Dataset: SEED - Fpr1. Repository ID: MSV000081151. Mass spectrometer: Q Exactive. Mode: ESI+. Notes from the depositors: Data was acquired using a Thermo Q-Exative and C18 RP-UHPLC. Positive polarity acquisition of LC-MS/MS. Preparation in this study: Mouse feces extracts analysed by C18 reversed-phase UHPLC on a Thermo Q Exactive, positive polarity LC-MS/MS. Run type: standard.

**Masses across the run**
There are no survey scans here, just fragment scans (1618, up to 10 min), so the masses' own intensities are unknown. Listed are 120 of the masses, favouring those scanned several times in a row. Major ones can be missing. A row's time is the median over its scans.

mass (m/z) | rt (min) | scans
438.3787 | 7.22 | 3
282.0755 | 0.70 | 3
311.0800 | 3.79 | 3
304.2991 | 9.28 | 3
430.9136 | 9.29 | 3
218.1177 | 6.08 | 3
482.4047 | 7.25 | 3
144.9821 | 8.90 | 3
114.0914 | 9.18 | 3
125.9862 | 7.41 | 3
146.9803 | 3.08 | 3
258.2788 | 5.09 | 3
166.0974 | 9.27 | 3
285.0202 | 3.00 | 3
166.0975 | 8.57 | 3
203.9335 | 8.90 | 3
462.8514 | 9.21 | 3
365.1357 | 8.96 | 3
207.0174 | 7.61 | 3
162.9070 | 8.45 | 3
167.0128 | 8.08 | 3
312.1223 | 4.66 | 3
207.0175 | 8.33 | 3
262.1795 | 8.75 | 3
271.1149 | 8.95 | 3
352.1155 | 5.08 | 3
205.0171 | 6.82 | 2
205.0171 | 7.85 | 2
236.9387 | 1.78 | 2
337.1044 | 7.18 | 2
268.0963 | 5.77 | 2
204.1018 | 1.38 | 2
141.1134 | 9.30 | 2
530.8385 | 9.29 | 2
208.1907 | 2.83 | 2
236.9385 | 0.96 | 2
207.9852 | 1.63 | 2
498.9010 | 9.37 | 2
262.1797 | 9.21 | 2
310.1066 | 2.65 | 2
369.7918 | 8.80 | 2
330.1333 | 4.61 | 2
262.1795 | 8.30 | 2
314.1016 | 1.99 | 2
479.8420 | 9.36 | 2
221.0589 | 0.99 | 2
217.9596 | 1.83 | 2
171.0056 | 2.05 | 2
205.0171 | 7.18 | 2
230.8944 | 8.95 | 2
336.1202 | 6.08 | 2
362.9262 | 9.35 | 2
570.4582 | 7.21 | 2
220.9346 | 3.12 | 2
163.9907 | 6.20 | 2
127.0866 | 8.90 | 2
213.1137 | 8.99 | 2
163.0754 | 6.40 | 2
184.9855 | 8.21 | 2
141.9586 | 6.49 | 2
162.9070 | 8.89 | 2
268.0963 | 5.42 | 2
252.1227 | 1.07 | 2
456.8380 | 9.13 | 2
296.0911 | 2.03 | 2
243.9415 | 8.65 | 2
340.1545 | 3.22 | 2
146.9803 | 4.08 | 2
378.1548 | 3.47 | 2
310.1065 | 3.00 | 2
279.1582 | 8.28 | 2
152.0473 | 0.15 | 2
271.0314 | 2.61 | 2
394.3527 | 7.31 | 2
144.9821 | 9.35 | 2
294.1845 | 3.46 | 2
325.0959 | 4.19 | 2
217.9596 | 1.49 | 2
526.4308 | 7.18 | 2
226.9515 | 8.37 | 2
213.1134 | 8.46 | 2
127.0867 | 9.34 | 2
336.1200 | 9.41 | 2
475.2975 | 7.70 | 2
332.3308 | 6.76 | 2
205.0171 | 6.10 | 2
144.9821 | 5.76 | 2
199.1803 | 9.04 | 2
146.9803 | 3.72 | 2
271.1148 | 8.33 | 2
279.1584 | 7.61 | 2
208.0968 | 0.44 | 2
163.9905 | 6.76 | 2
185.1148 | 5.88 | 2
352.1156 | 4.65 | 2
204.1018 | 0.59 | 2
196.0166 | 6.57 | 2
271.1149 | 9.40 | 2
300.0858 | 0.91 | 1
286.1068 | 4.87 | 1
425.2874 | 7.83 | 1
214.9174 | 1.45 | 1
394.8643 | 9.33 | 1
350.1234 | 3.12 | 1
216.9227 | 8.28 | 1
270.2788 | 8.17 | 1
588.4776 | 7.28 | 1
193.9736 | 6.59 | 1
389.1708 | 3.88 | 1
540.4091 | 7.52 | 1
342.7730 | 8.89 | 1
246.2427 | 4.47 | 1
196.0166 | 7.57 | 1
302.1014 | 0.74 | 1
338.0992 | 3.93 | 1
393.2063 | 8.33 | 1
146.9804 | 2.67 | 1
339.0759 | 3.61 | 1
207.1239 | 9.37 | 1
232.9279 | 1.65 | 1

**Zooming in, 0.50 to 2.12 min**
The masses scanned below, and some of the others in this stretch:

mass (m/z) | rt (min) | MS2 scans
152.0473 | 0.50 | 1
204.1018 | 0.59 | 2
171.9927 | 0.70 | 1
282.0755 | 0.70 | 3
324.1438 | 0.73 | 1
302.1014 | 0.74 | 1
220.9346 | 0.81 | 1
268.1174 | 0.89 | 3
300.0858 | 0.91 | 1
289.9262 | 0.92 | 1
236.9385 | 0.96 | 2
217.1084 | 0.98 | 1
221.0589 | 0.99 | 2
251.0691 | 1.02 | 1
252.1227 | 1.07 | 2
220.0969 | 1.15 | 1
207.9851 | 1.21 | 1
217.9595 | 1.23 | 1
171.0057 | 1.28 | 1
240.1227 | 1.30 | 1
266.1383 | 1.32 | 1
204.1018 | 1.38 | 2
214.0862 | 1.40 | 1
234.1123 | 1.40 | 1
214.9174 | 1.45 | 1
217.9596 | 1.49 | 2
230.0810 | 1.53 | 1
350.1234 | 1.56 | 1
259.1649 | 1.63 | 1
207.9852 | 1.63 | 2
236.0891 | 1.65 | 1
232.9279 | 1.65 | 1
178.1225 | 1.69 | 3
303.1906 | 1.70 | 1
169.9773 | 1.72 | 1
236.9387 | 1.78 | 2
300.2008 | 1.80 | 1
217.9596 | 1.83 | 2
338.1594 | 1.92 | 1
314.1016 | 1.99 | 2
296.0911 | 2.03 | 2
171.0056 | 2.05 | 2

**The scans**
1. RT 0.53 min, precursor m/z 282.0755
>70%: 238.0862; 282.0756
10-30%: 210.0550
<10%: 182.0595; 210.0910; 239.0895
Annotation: Likely formula C16H11NO4 ([M+H]+, ion C16H12NO4+).
Annotated peaks:
- 282.0756: precursor
- 238.0862: C15H12NO2+ loss of CO2
- 210.0910: C14H12NO+ loss of C2O3
- 210.0550: C13H8NO2+ loss of C3H4O2

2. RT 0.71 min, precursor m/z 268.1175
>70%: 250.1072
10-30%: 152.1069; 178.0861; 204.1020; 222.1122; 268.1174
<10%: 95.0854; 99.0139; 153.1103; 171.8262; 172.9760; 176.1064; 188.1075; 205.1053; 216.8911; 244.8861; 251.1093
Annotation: Likely formula C13H17NO5 ([M+H]+, ion C13H18NO5+).
Annotated peaks:
- 268.1174: precursor
- 250.1072: C13H16NO4+ loss of H2O
- 222.1122: C12H16NO3+ loss of CH2O2
- 204.1020: C12H14NO2+ loss of CH2O2 + H2O
- 178.0861: C10H12NO2+ loss of C3H6O3
- 176.1064: C11H14NO+ loss of C2H4O4
- 152.1069: C9H14NO+

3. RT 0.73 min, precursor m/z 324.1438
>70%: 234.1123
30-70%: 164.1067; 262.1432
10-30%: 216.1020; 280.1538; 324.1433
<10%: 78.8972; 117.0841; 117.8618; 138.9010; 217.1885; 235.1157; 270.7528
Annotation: Tentative composition C16H22NO6+.
Annotated peaks:
- 324.1433: precursor
- 280.1538: C15H22NO4+ loss of CO2
- 262.1432: C15H20NO3+ loss of CH2O3
- 234.1123: C13H16NO3+ loss of C3H6O3
- 216.1020: C13H14NO2+
- 164.1067: C10H14NO+

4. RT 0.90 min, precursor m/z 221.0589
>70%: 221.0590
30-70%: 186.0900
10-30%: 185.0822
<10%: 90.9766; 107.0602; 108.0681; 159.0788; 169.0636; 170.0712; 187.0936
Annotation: Likely formula C10H9ClN4 ([M+H]+, ion C10H10ClN4+).
Annotated peaks:
- 221.0590: precursor
- 186.0900: C10H10N4+•
- 185.0822: C10H9N4+ loss of HCl
Ranked candidates for C10H9ClN4 [M+H]+:
- 4-N-(6-chloropyridazin-3-yl)benzene-1,4-diamine, Nc1ccc(Nc2ccc(Cl)nn2)cc1, p=0.16
- 4-N-(5-chloropyrimidin-2-yl)benzene-1,4-diamine, Nc1ccc(Nc2ncc(Cl)cn2)cc1, p=0.04
- Nc1ccc(Nc2nccc(Cl)n2)cc1 (in silico), p=0.03
- none of these, p=0.77

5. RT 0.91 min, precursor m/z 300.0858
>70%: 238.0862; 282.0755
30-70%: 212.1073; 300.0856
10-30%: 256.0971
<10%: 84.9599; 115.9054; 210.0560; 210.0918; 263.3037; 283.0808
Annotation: Likely formula C16H13NO5 ([M+H]+, ion C16H14NO5+).
Annotated peaks:
- 300.0856: precursor
- 282.0755: C16H12NO4+ loss of H2O
- 256.0971: C15H14NO3+ loss of CO2
- 238.0862: C15H12NO2+ loss of CH2O3
- 212.1073: C14H14NO+ loss of C2O4
- 210.0560: C13H8NO2+ loss of C3H6O3

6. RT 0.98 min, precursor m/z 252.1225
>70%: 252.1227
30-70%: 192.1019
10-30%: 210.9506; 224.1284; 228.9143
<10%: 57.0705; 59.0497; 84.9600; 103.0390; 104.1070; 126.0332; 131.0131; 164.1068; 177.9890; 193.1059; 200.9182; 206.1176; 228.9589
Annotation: Likely formula C13H17NO4 ([M+H]+, ion C13H18NO4+).
Annotated peaks:
- 252.1227: precursor
- 224.1284: C12H18NO3+ loss of CO
- 206.1176: C12H16NO2+ loss of CH2O2
- 192.1019: C11H14NO2+ loss of C2H4O2
- 164.1068: C10H14NO+ loss of C3H4O3
- 104.1070: C5H14NO+
- 103.0390: C4H7O3+
- 59.0497: C3H7O+
- 57.0705: C4H9+

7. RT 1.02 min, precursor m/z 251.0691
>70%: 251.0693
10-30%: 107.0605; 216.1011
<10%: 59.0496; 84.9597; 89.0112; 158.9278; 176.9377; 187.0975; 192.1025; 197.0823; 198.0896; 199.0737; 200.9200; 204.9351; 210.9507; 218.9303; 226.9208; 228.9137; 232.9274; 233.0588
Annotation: Losses from the precursor: H2O to 233.0588.

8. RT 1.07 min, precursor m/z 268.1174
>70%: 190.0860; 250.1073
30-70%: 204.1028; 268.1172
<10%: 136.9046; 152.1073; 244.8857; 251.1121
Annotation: Likely formula C13H17NO5 ([M+H]+, ion C13H18NO5+). Likely class: Carboxylic acids and derivatives.
Annotated peaks:
- 268.1172: precursor
- 250.1073: C13H16NO4+ loss of H2O
- 204.1028: C12H14NO2+ loss of CH2O2 + H2O
- 190.0860: C11H12NO2+ loss of C2H6O3
- 152.1073: C9H14NO+

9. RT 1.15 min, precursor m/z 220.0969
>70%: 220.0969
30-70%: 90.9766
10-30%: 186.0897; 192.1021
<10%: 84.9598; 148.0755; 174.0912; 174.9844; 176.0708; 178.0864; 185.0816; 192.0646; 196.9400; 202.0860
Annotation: Tentative composition C12H14NO3+. This spectrum alone may not be enough to confirm it.

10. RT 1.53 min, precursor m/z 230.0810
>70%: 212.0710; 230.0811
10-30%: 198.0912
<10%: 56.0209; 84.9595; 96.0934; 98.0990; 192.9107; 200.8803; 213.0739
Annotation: Likely formula C13H11NO3 ([M+H]+, ion C13H12NO3+).
Annotated peaks:
- 230.0811: precursor
- 212.0710: C13H10NO2+ loss of H2O

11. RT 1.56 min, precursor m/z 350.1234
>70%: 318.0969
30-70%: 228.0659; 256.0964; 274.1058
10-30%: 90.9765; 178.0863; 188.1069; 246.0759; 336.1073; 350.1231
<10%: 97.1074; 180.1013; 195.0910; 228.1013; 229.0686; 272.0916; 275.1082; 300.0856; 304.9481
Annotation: Likely formula C17H19NO7 ([M+H]+, ion C17H20NO7+).
Annotated peaks:
- 350.1231: precursor
- 336.1073: C16H18NO7+ loss of CH2
- 318.0969: C16H16NO6+ loss of CH4O
- 300.0856: C16H14NO5+
- 274.1058: C15H16NO4+ loss of C2H4O3
- 272.0916: C15H14NO4+ loss of C2H6O3
- 256.0964: C15H14NO3+ loss of C2H6O4
- 246.0759: C13H12NO4+
- 228.1013: C14H14NO2+
- 228.0659: C13H10NO3+
- 188.1069: C12H14NO+
- 180.1013: C10H14NO2+
- 178.0863: C10H12NO2+

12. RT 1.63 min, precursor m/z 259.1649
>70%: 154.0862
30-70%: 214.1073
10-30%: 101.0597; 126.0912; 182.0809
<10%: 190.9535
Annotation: Composition C12H23N2O4+; not identified further.
Annotated peaks:
- 214.1073: C10H16NO4+ loss of C2H7N
- 182.0809: C9H12NO3+
- 154.0862: C8H12NO2+
- 126.0912: C7H12NO+
- 101.0597: C5H9O2+

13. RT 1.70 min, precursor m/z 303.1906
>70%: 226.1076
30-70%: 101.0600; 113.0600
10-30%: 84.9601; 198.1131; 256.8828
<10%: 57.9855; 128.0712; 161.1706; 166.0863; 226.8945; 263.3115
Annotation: Tentative formulas, best first: C14H27N2O5+ 0.54. Top candidate: [M+H]+ of C14H26N2O5. Under C14H27N2O5+: fragments: 226.1076 C11H16NO4+, 198.1131 C10H16NO3+, 166.0863 C9H12NO2+, 128.0712 C6H10NO2+, 113.0600 C6H9O2+, 101.0600 C5H9O2+.

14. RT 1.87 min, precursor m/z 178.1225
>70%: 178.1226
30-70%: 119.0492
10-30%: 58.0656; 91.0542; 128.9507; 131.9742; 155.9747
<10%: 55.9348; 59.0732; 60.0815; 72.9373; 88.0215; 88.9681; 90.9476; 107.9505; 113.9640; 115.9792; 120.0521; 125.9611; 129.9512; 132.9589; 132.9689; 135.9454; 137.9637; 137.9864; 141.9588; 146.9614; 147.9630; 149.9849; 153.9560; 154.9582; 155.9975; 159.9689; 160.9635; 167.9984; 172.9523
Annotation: Composition C11H16NO+; not identified further.
Annotated peaks:
- 178.1226: precursor
- 119.0492: C8H7O+ loss of C3H9N
- 91.0542: C7H7+ loss of C4H9NO
- 58.0656: C3H8N+

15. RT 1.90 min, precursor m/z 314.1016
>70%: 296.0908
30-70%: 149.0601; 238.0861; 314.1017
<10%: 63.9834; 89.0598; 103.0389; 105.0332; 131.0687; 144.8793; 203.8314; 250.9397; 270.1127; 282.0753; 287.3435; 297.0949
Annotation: Likely formula C17H15NO5 ([M+H]+, ion C17H16NO5+).
Annotated peaks:
- 314.1017: precursor
- 296.0908: C17H14NO4+ loss of H2O
- 282.0753: C16H12NO4+ loss of CH4O
- 270.1127: C16H16NO3+ loss of CO2
- 238.0861: C15H12NO2+ loss of C2H4O3
- 149.0601: C9H9O2+
- 105.0332: C7H5O+
- 103.0389: C4H7O3+

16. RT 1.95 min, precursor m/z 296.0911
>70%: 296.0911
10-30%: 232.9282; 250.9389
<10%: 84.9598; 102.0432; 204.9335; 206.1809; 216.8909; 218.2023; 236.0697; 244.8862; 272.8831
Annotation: Appears at about the same time as scan 15, and the two masses fit one molecule, C17H15NO5, as [M+H]+ there and [M+H-H2O]+ here. Going by this scan only: Likely inorganic or metal-containing ion.

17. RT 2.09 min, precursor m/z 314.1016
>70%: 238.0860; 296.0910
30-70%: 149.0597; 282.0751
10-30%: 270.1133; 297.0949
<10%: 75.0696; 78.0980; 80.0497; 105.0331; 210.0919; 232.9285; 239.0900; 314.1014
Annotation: Likely formula C17H15NO5 ([M+H]+, ion C17H16NO5+).
Annotated peaks:
- 314.1014: precursor
- 296.0910: C17H14NO4+ loss of H2O
- 282.0751: C16H12NO4+ loss of CH4O
- 270.1133: C16H16NO3+ loss of CO2
- 238.0860: C15H12NO2+ loss of C2H4O3
- 149.0597: C9H9O2+

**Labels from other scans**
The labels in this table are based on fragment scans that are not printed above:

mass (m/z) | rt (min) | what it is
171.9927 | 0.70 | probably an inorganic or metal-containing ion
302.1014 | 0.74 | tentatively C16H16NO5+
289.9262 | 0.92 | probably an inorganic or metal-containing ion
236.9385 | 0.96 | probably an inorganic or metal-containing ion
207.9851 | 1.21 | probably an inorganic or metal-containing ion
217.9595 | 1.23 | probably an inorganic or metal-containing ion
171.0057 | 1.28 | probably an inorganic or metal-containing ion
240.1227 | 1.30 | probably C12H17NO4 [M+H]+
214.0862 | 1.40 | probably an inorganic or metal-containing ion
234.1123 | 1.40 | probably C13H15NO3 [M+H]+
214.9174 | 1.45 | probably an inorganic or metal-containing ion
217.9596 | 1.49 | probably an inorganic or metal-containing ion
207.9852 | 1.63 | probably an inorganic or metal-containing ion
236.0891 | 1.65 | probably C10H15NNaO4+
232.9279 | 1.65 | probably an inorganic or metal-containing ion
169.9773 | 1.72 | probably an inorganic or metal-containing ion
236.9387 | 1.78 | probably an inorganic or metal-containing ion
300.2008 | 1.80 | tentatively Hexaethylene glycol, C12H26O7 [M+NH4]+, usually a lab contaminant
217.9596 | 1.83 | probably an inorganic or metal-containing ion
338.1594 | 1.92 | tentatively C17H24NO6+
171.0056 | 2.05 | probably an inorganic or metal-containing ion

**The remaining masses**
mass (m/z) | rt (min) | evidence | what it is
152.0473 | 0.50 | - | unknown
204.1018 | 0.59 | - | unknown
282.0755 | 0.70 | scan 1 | probably C16H11NO4 [M+H]+
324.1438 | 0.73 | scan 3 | tentatively C16H22NO6+
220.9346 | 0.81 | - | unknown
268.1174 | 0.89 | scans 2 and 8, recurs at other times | probably C13H17NO5 [M+H]+ (perhaps background, or a peak's tail)
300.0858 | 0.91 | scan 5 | probably C16H13NO5 [M+H]+
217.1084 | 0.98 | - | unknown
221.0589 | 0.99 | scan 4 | probably C10H9ClN4 [M+H]+
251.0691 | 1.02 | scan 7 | unknown
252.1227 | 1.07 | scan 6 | probably C13H17NO4 [M+H]+
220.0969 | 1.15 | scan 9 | tentatively C12H14NO3+
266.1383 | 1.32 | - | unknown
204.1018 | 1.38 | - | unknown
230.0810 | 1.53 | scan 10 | probably C13H11NO3 [M+H]+
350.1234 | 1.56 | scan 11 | probably C17H19NO7 [M+H]+
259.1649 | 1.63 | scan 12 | C12H23N2O4+
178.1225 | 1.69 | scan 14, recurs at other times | C11H16NO+ (perhaps background, or a peak's tail)
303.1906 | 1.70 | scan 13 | unknown
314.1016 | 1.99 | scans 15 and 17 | probably C17H15NO5 [M+H]+
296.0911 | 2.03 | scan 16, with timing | probably [M+H-H2O]+ of the molecule that gives 314.1016 (C17H15NO5)

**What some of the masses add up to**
- At 1.99 min, 2 masses probably come from one molecule, C17H15NO5: 314.1016 [M+H]+ and 296.0911 [M+H-H2O]+.